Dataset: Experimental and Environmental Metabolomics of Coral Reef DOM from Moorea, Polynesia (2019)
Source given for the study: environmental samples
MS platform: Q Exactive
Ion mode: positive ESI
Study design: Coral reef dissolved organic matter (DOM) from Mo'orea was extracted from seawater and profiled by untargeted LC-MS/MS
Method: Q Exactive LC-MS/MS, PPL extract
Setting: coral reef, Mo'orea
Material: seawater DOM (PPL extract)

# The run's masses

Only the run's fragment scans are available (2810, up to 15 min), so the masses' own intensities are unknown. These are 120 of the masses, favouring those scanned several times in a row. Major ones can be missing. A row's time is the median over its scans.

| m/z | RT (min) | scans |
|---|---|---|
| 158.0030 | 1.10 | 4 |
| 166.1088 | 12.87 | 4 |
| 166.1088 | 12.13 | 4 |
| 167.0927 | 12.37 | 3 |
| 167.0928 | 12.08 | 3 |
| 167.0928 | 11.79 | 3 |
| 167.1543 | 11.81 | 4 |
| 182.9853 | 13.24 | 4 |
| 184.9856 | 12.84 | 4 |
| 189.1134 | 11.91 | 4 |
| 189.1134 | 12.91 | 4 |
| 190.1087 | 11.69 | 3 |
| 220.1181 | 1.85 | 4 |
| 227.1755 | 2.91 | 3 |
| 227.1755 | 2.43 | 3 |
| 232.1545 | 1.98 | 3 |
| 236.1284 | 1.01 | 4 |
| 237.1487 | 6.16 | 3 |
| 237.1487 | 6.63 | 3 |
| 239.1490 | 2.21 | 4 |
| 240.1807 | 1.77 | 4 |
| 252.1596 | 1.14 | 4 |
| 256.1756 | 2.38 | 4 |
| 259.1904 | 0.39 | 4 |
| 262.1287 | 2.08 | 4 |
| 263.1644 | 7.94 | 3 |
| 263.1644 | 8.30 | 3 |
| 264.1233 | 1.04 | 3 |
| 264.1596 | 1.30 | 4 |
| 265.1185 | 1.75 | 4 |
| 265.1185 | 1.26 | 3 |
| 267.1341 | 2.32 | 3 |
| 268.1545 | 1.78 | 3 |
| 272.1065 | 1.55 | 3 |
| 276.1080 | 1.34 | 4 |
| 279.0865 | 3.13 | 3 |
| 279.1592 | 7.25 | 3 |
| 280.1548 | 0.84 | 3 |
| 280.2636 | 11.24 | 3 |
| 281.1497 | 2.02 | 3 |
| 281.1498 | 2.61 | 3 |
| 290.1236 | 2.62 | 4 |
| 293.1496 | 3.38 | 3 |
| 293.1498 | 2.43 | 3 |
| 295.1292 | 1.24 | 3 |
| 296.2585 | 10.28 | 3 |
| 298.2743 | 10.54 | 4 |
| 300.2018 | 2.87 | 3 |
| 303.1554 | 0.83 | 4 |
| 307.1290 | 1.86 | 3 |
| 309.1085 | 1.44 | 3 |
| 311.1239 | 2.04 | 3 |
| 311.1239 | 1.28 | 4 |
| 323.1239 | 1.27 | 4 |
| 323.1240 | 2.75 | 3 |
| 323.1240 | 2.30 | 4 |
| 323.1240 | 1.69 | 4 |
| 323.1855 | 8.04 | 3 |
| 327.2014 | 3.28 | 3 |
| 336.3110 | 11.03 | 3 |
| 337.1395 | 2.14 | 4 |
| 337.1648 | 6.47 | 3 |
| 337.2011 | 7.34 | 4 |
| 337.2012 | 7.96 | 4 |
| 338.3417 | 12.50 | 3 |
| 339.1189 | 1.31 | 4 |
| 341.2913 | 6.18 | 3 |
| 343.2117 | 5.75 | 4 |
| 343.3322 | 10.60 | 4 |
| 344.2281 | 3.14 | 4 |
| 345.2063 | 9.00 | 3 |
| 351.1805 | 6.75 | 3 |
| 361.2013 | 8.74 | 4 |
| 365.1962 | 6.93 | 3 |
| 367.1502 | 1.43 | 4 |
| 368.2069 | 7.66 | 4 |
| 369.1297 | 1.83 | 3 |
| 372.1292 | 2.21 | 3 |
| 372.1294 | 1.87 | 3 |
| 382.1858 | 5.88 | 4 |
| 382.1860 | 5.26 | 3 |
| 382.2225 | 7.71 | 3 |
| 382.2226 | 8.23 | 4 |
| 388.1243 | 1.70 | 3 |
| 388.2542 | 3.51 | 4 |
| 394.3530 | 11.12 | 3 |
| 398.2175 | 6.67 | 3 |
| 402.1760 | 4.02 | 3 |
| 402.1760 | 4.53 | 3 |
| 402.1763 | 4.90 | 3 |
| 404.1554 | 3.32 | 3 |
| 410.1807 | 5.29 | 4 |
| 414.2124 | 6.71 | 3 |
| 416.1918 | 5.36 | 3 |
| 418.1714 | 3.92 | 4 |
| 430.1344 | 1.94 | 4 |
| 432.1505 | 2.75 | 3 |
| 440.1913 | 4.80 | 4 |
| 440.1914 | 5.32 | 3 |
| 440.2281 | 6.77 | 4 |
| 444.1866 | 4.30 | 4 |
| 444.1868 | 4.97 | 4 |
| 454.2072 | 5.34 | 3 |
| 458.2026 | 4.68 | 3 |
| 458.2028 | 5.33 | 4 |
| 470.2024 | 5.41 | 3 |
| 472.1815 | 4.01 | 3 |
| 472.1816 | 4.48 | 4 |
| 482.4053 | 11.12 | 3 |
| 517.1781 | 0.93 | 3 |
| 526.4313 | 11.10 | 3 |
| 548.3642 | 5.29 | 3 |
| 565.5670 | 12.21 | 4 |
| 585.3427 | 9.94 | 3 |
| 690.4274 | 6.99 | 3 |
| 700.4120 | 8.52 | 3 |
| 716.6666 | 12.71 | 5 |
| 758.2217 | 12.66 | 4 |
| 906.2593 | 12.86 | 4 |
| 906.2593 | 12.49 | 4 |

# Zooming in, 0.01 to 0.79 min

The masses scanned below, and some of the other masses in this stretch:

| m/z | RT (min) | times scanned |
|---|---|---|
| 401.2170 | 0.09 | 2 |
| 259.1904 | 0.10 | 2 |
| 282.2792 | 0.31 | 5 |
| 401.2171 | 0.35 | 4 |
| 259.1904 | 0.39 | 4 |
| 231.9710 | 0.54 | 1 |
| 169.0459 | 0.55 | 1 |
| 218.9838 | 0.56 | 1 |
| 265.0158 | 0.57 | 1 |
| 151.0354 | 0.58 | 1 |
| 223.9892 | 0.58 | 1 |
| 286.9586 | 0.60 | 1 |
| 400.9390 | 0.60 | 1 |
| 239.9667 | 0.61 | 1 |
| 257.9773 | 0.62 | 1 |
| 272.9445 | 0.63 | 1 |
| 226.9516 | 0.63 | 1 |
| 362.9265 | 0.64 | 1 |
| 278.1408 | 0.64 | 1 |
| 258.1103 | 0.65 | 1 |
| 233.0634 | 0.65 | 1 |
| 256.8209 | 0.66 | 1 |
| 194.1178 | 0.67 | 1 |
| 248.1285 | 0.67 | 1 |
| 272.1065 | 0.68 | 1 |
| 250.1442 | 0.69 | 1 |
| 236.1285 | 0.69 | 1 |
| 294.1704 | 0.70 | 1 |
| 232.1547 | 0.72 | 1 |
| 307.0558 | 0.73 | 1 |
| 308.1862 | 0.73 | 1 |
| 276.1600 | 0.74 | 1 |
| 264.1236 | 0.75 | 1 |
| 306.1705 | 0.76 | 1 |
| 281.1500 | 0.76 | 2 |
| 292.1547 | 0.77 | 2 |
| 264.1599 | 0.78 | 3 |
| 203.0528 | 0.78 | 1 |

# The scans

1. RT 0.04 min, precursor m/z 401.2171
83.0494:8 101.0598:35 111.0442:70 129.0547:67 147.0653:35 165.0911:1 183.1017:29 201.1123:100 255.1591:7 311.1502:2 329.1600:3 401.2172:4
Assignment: Ion formula C20H33O8+; adduct and structure open. Confidence 1.00. Class: Carboxylic acids and derivatives.
Assigned peaks:
- m/z 83.0494 C5H7O+
- m/z 101.0598 C5H9O2+
- m/z 111.0442 C6H7O2+
- m/z 129.0547 C6H9O3+
- m/z 147.0653 C6H11O4+
- m/z 183.1017 C10H15O3+
- m/z 201.1123 C10H17O4+
- m/z 255.1591 C14H23O4+
- m/z 401.2172 precursor

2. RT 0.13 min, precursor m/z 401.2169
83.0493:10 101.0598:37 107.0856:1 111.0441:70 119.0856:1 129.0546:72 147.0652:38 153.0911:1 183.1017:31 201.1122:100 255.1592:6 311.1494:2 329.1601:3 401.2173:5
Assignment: Ion formula C20H33O8+; adduct and structure open. Confidence 1.00. Class: Carboxylic acids and derivatives.
Assigned peaks:
- m/z 83.0493 C5H7O+
- m/z 101.0598 C5H9O2+
- m/z 111.0441 C6H7O2+
- m/z 129.0546 C6H9O3+
- m/z 147.0652 C6H11O4+
- m/z 183.1017 C10H15O3+
- m/z 201.1122 C10H17O4+
- m/z 255.1592 C14H23O4+
- m/z 401.2173 precursor

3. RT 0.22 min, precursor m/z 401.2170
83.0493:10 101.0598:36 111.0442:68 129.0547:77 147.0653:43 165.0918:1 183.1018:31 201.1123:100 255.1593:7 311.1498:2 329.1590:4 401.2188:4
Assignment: Ion formula C20H33O8+; adduct and structure open. Confidence 1.00. Class: Carboxylic acids and derivatives.
Assigned peaks:
- m/z 83.0493 C5H7O+
- m/z 101.0598 C5H9O2+
- m/z 111.0442 C6H7O2+
- m/z 129.0547 C6H9O3+
- m/z 147.0653 C6H11O4+
- m/z 183.1018 C10H15O3+
- m/z 201.1123 C10H17O4+
- m/z 255.1593 C14H23O4+
- m/z 401.2188 precursor

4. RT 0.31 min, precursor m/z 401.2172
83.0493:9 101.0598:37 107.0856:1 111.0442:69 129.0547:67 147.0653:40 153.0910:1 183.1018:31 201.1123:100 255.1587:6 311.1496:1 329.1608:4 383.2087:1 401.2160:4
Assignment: Ion formula C20H33O8+; adduct and structure open. Confidence 1.00. Class: Carboxylic acids and derivatives.
Assigned peaks:
- m/z 83.0493 C5H7O+
- m/z 101.0598 C5H9O2+
- m/z 111.0442 C6H7O2+
- m/z 129.0547 C6H9O3+
- m/z 147.0653 C6H11O4+
- m/z 183.1018 C10H15O3+
- m/z 201.1123 C10H17O4+
- m/z 255.1587 C14H23O4+
- m/z 329.1608 C16H25O7+ (C4H8O lost)
- m/z 401.2160 precursor

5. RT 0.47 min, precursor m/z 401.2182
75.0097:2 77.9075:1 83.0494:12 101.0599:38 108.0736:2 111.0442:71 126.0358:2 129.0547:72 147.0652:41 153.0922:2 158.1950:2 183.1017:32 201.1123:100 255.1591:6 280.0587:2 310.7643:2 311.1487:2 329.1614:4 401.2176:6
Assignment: Ion formula C20H33O8+; adduct and structure open. Confidence 1.00. Class: Carboxylic acids and derivatives.
Assigned peaks:
- m/z 83.0494 C5H7O+
- m/z 101.0599 C5H9O2+
- m/z 111.0442 C6H7O2+
- m/z 129.0547 C6H9O3+
- m/z 147.0652 C6H11O4+
- m/z 183.1017 C10H15O3+
- m/z 201.1123 C10H17O4+
- m/z 255.1591 C14H23O4+
- m/z 401.2176 precursor

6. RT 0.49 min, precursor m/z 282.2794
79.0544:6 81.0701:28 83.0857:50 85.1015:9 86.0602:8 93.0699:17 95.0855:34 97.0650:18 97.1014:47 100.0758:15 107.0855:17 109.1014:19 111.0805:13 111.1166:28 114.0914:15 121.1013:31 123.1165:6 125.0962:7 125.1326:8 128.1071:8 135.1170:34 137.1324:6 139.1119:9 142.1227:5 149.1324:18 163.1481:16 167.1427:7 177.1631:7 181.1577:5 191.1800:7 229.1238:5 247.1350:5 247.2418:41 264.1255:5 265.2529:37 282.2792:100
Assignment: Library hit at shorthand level: FA 18:1 amide | C18H35NO | [M+H]+. (fatty acid amide).
Assigned peaks:
- m/z 81.0701 C6H9+
- m/z 83.0857 C6H11+
- m/z 85.1015 C6H13+
- m/z 86.0602 C4H8NO+
- m/z 93.0699 C7H9+
- m/z 95.0855 C7H11+
- m/z 97.0650 C6H9O+
- m/z 97.1014 C7H13+
- m/z 100.0758 C5H10NO+
- m/z 107.0855 C8H11+
- m/z 109.1014 C8H13+
- m/z 111.0805 C7H11O+
- m/z 111.1166 C8H15+
- m/z 114.0914 C6H12NO+
- m/z 121.1013 C9H13+
- m/z 123.1165 C9H15+
- m/z 125.0962 C8H13O+
- m/z 125.1326 C9H17+
- m/z 128.1071 C7H14NO+
- m/z 135.1170 C10H15+
- m/z 137.1324 C10H17+
- m/z 139.1119 C9H15O+
- m/z 142.1227 C8H16NO+
- m/z 149.1324 C11H17+
- m/z 167.1427 C11H19O+
- m/z 247.2418 C18H31+ (H2O + NH3 lost)
- m/z 265.2529 C18H33O+ (NH3 lost)
- m/z 282.2792 precursor

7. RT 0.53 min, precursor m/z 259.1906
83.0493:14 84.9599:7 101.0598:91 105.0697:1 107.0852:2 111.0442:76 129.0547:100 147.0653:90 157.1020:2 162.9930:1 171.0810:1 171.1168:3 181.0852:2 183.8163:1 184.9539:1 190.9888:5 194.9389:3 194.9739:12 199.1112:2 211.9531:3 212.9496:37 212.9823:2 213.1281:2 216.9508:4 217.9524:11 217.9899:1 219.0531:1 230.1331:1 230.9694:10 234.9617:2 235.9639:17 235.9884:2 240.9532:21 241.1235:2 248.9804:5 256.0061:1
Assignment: Ion C14H27O4+, likely [M+H]+ of C14H26O4; structure open. Confidence 0.95.
Assigned peaks:
- m/z 83.0493 C5H7O+
- m/z 101.0598 C5H9O2+
- m/z 111.0442 C6H7O2+
- m/z 129.0547 C6H9O3+
- m/z 147.0653 C6H11O4+
Structure candidates for C14H26O4 [M+H]+, most likely first:
- 0.13 Mono(2-ethylhexyl) adipate, CCCCC(CC)COC(=O)CCCCC(=O)O
- 0.06 Diisobutyl adipate, CC(C)COC(=O)CCCCC(=O)OCC(C)C
- 0.04 dibutyladipate, CCCCOC(=O)CCCCC(=O)OCCCC
- 0.77 none of these

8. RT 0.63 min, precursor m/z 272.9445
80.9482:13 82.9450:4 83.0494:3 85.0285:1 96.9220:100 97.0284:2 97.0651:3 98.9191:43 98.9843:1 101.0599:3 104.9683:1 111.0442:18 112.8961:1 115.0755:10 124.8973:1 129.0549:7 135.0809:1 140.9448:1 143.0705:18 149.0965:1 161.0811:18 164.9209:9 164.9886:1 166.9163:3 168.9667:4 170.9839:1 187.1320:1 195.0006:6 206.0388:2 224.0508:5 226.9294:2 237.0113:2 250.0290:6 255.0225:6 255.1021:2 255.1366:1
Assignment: Reads as inorganic or metal-containing ion. A better scan would help confirm this. Confidence 0.78.

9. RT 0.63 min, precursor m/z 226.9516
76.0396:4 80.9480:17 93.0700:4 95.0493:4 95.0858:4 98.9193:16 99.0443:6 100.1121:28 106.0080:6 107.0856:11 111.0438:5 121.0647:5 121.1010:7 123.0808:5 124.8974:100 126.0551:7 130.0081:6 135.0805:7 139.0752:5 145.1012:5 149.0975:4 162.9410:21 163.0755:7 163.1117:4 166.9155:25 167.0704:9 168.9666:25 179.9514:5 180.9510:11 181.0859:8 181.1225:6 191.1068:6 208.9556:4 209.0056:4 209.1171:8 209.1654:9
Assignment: Reads as salt cluster ion. A better scan would help confirm this. Confidence 0.95.

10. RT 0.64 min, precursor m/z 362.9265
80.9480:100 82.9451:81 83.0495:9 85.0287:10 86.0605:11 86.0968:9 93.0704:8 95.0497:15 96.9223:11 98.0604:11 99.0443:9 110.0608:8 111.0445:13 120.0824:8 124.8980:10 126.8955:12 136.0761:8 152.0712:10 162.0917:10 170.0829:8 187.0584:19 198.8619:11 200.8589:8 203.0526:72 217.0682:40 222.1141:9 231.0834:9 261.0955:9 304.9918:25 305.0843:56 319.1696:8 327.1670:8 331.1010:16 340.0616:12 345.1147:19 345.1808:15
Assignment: Reads as salt cluster ion. A better scan would help confirm this. Confidence 0.78.

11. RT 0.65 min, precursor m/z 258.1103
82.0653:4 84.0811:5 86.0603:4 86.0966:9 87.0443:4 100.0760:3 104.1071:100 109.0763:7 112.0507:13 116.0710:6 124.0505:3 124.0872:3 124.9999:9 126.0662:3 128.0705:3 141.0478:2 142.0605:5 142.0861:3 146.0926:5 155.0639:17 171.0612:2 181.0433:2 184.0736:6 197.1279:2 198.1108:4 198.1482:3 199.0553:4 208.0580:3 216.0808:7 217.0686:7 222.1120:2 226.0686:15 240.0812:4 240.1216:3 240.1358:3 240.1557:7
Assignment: Ion formula C8H21NO6P+; adduct and structure open. Confidence 1.00.
Assigned peaks:
- m/z 84.0811 C5H10N+
- m/z 86.0966 C5H12N+
- m/z 87.0443 C4H7O2+
- m/z 104.1071 C5H14NO+
- m/z 116.0710 C5H10NO2+
- m/z 124.9999 C2H6O4P+
- m/z 184.0736 C5H15NO4P+ (C3H6O2 lost)

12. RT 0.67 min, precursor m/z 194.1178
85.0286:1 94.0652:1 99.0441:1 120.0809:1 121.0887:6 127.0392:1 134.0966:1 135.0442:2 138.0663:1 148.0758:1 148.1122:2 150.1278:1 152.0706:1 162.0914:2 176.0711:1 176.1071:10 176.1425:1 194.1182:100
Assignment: Ion formula C11H16NO2+; adduct and structure open. Confidence 1.00.
Assigned peaks:
- m/z 85.0286 C4H5O2+
- m/z 94.0652 C6H8N+
- m/z 99.0441 C5H7O2+ (C6H9N lost)
- m/z 120.0809 C8H10N+ (C3H6O2 lost)
- m/z 121.0887 C8H11N+•
- m/z 134.0966 C9H12N+ (C2H4O2 lost)
- m/z 135.0442 C8H7O2+ (C3H9N lost)
- m/z 148.0758 C9H10NO+ (C2H6O lost)
- m/z 148.1122 C10H14N+ (CH2O2 lost)
- m/z 150.1278 C10H16N+ (CO2 lost)
- m/z 152.0706 C8H10NO2+ (C3H6 lost)
- m/z 162.0914 C10H12NO+ (CH4O lost)
- m/z 176.1071 C11H14NO+ (H2O lost)
- m/z 194.1182 precursor

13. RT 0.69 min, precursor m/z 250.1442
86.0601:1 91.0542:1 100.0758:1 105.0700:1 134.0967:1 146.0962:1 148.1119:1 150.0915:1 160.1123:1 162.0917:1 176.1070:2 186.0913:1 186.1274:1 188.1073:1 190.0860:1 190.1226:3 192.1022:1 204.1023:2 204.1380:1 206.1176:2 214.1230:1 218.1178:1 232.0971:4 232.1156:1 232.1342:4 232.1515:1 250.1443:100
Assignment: Ion formula C14H20NO3+; adduct and structure open. Confidence 1.00.
Assigned peaks:
- m/z 86.0601 C4H8NO+
- m/z 91.0542 C7H7+
- m/z 100.0758 C5H10NO+
- m/z 105.0700 C8H9+
- m/z 134.0967 C9H12N+
- m/z 146.0962 C10H12N+
- m/z 148.1119 C10H14N+
- m/z 150.0915 C9H12NO+
- m/z 160.1123 C11H14N+ (C3H6O3 lost)
- m/z 162.0917 C10H12NO+ (C4H8O2 lost)
- m/z 176.1070 C11H14NO+ (C3H6O2 lost)
- m/z 186.0913 C12H12NO+
- m/z 186.1274 C13H16N+ (CH2O2 + H2O lost)
- m/z 188.1073 C12H14NO+ (C2H6O2 lost)
- m/z 190.0860 C11H12NO2+ (C3H8O lost)
- m/z 190.1226 C12H16NO+ (C2H4O2 lost)
- m/z 192.1022 C11H14NO2+ (C3H6O lost)
- m/z 204.1023 C12H14NO2+ (C2H6O lost)
- m/z 204.1380 C13H18NO+ (CH2O2 lost)
- m/z 206.1176 C12H16NO2+ (C2H4O lost)
- m/z 214.1230 C14H16NO+ (2 H2O lost)
- m/z 218.1178 C13H16NO2+ (CH4O lost)
- m/z 232.1342 C14H18NO2+ (H2O lost)
- m/z 250.1443 precursor

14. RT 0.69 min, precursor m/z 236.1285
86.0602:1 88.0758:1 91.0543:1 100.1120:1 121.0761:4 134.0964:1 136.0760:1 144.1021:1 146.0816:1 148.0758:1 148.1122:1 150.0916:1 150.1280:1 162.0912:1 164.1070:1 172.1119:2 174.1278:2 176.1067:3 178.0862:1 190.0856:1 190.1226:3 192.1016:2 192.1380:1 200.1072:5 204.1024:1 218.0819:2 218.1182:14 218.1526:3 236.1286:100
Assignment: Ion C13H18NO3+, likely [M+H]+ of C13H17NO3; structure open. Confidence 0.88.
Assigned peaks:
- m/z 86.0602 C4H8NO+
- m/z 88.0758 C4H10NO+
- m/z 91.0543 C7H7+
- m/z 100.1120 C6H14N+
- m/z 134.0964 C9H12N+
- m/z 136.0760 C8H10NO+
- m/z 144.1021 C7H14NO2+ (C6H4O lost)
- m/z 146.0816 C6H12NO3+ (C7H6 lost)
- m/z 148.0758 C9H10NO+ (C4H8O2 lost)
- m/z 148.1122 C10H14N+ (C3H4O3 lost)
- m/z 150.0916 C9H12NO+ (C4H6O2 lost)
- m/z 150.1280 C10H16N+ (C3H2O3 lost)
- m/z 162.0912 C10H12NO+ (C3H6O2 lost)
- m/z 164.1070 C10H14NO+ (C3H4O2 lost)
- m/z 172.1119 C12H14N+ (CH2O2 + H2O lost)
- m/z 174.1278 C12H16N+ (CH2O3 lost)
- m/z 176.1067 C11H14NO+ (C2H4O2 lost)
- m/z 178.0862 C10H12NO2+ (C3H6O lost)
- m/z 190.0856 C11H12NO2+ (C2H6O lost)
- m/z 190.1226 C12H16NO+ (CH2O2 lost)
- m/z 192.1016 C11H14NO2+ (C2H4O lost)
- m/z 192.1380 C12H18NO+ (CO2 lost)
- m/z 200.1072 C13H14NO+ (2 H2O lost)
- m/z 204.1024 C12H14NO2+ (CH4O lost)
- m/z 218.1182 C13H16NO2+ (H2O lost)
- m/z 236.1286 precursor
Structure candidates for C13H17NO3 [M+H]+, most likely first:
- 0.08 Virosine B, O=C1C=C2CC3C(O)CC2(O1)C1CCCCN31
- 0.04 O=C1C=C2CC(O)C3CC2(O1)C1CCCCN31
- 0.88 none of these

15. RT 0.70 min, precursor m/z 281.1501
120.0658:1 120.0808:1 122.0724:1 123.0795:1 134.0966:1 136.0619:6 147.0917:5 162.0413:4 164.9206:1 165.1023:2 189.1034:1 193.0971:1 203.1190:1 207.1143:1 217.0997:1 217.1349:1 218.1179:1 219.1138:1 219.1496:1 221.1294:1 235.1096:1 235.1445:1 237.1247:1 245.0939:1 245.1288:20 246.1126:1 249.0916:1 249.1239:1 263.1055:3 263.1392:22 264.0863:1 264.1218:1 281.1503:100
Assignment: Ion formula C14H21N2O4+; adduct and structure open. Confidence 0.99.
Assigned peaks:
- m/z 147.0917 C9H11N2+
- m/z 165.1023 C9H13N2O+
- m/z 219.1496 C13H19N2O+ (CH2O3 lost)
- m/z 235.1445 C13H19N2O2+ (CH2O2 lost)
- m/z 245.1288 C14H17N2O2+ (2 H2O lost)
- m/z 249.1239 C13H17N2O3+ (CH4O lost)
- m/z 263.1392 C14H19N2O3+ (H2O lost)
- m/z 281.1503 precursor

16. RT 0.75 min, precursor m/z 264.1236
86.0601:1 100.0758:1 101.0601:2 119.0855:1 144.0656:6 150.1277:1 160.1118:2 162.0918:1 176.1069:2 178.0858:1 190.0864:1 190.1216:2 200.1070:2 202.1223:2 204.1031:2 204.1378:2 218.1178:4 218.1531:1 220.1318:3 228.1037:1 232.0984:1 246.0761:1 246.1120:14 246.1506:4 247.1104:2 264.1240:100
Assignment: Ion formula C14H18NO4+; adduct and structure open. Confidence 1.00.
Assigned peaks:
- m/z 86.0601 C4H8NO+
- m/z 100.0758 C5H10NO+
- m/z 101.0601 C5H9O2+
- m/z 119.0855 C9H11+
- m/z 144.0656 C6H10NO3+
- m/z 150.1277 C10H16N+
- m/z 160.1118 C11H14N+
- m/z 162.0918 C10H12NO+
- m/z 176.1069 C11H14NO+ (C3H4O3 lost)
- m/z 178.0858 C10H12NO2+ (C4H6O2 lost)
- m/z 190.0864 C11H12NO2+ (C3H6O2 lost)
- m/z 200.1070 C13H14NO+ (CH2O2 + H2O lost)
- m/z 202.1223 C13H16NO+ (CH2O3 lost)
- m/z 204.1031 C12H14NO2+ (C2H4O2 lost)
- m/z 218.1178 C13H16NO2+ (CH2O2 lost)
- m/z 246.1120 C14H16NO3+ (H2O lost)
- m/z 264.1240 precursor

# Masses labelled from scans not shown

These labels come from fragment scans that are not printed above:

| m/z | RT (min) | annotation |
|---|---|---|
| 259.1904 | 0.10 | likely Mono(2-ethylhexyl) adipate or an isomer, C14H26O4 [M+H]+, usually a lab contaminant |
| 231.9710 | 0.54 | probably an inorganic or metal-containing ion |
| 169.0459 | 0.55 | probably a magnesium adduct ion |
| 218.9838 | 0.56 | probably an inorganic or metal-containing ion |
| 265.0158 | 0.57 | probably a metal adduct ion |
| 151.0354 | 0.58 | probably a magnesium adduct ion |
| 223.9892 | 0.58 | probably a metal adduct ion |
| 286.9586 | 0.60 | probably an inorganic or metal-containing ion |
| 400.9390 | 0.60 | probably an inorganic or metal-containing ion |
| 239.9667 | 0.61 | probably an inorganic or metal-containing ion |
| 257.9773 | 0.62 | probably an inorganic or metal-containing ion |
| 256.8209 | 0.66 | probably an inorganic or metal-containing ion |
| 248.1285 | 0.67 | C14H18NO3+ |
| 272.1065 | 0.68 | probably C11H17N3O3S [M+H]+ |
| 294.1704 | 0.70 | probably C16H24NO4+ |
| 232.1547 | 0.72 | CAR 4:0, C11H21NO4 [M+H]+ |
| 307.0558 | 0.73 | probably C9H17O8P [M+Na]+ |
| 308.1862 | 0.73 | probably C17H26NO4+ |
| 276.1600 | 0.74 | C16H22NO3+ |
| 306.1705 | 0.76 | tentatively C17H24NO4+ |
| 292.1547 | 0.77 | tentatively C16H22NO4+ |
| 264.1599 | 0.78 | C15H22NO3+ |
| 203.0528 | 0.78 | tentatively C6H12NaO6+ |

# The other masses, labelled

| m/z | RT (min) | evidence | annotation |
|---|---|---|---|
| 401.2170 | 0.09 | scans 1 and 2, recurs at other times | C20H33O8+ (perhaps background, or a peak's tail) |
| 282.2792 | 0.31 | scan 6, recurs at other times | putatively FA 18:1 amide, C18H35NO [M+H]+, usually a lab contaminant (perhaps background, or a peak's tail) |
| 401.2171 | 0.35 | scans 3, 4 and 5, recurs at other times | C20H33O8+ (perhaps background, or a peak's tail) |
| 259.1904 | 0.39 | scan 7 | probably C14H26O4 [M+H]+ |
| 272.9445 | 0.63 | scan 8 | probably an inorganic or metal-containing ion |
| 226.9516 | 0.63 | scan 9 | probably a salt cluster ion |
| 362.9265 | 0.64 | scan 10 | probably a salt cluster ion |
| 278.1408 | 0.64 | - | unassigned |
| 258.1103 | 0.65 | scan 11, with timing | C8H21NO6P+, though it may just be [M+Na]+ of the molecule that gives 236.1285 (C13H17NO3) |
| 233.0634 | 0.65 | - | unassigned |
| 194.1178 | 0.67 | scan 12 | C11H16NO2+ |
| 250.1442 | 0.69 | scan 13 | C14H20NO3+ |
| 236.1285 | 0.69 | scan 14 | probably C13H17NO3 [M+H]+ |
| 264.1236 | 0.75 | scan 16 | C14H18NO4+ |
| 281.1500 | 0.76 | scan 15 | C14H21N2O4+ |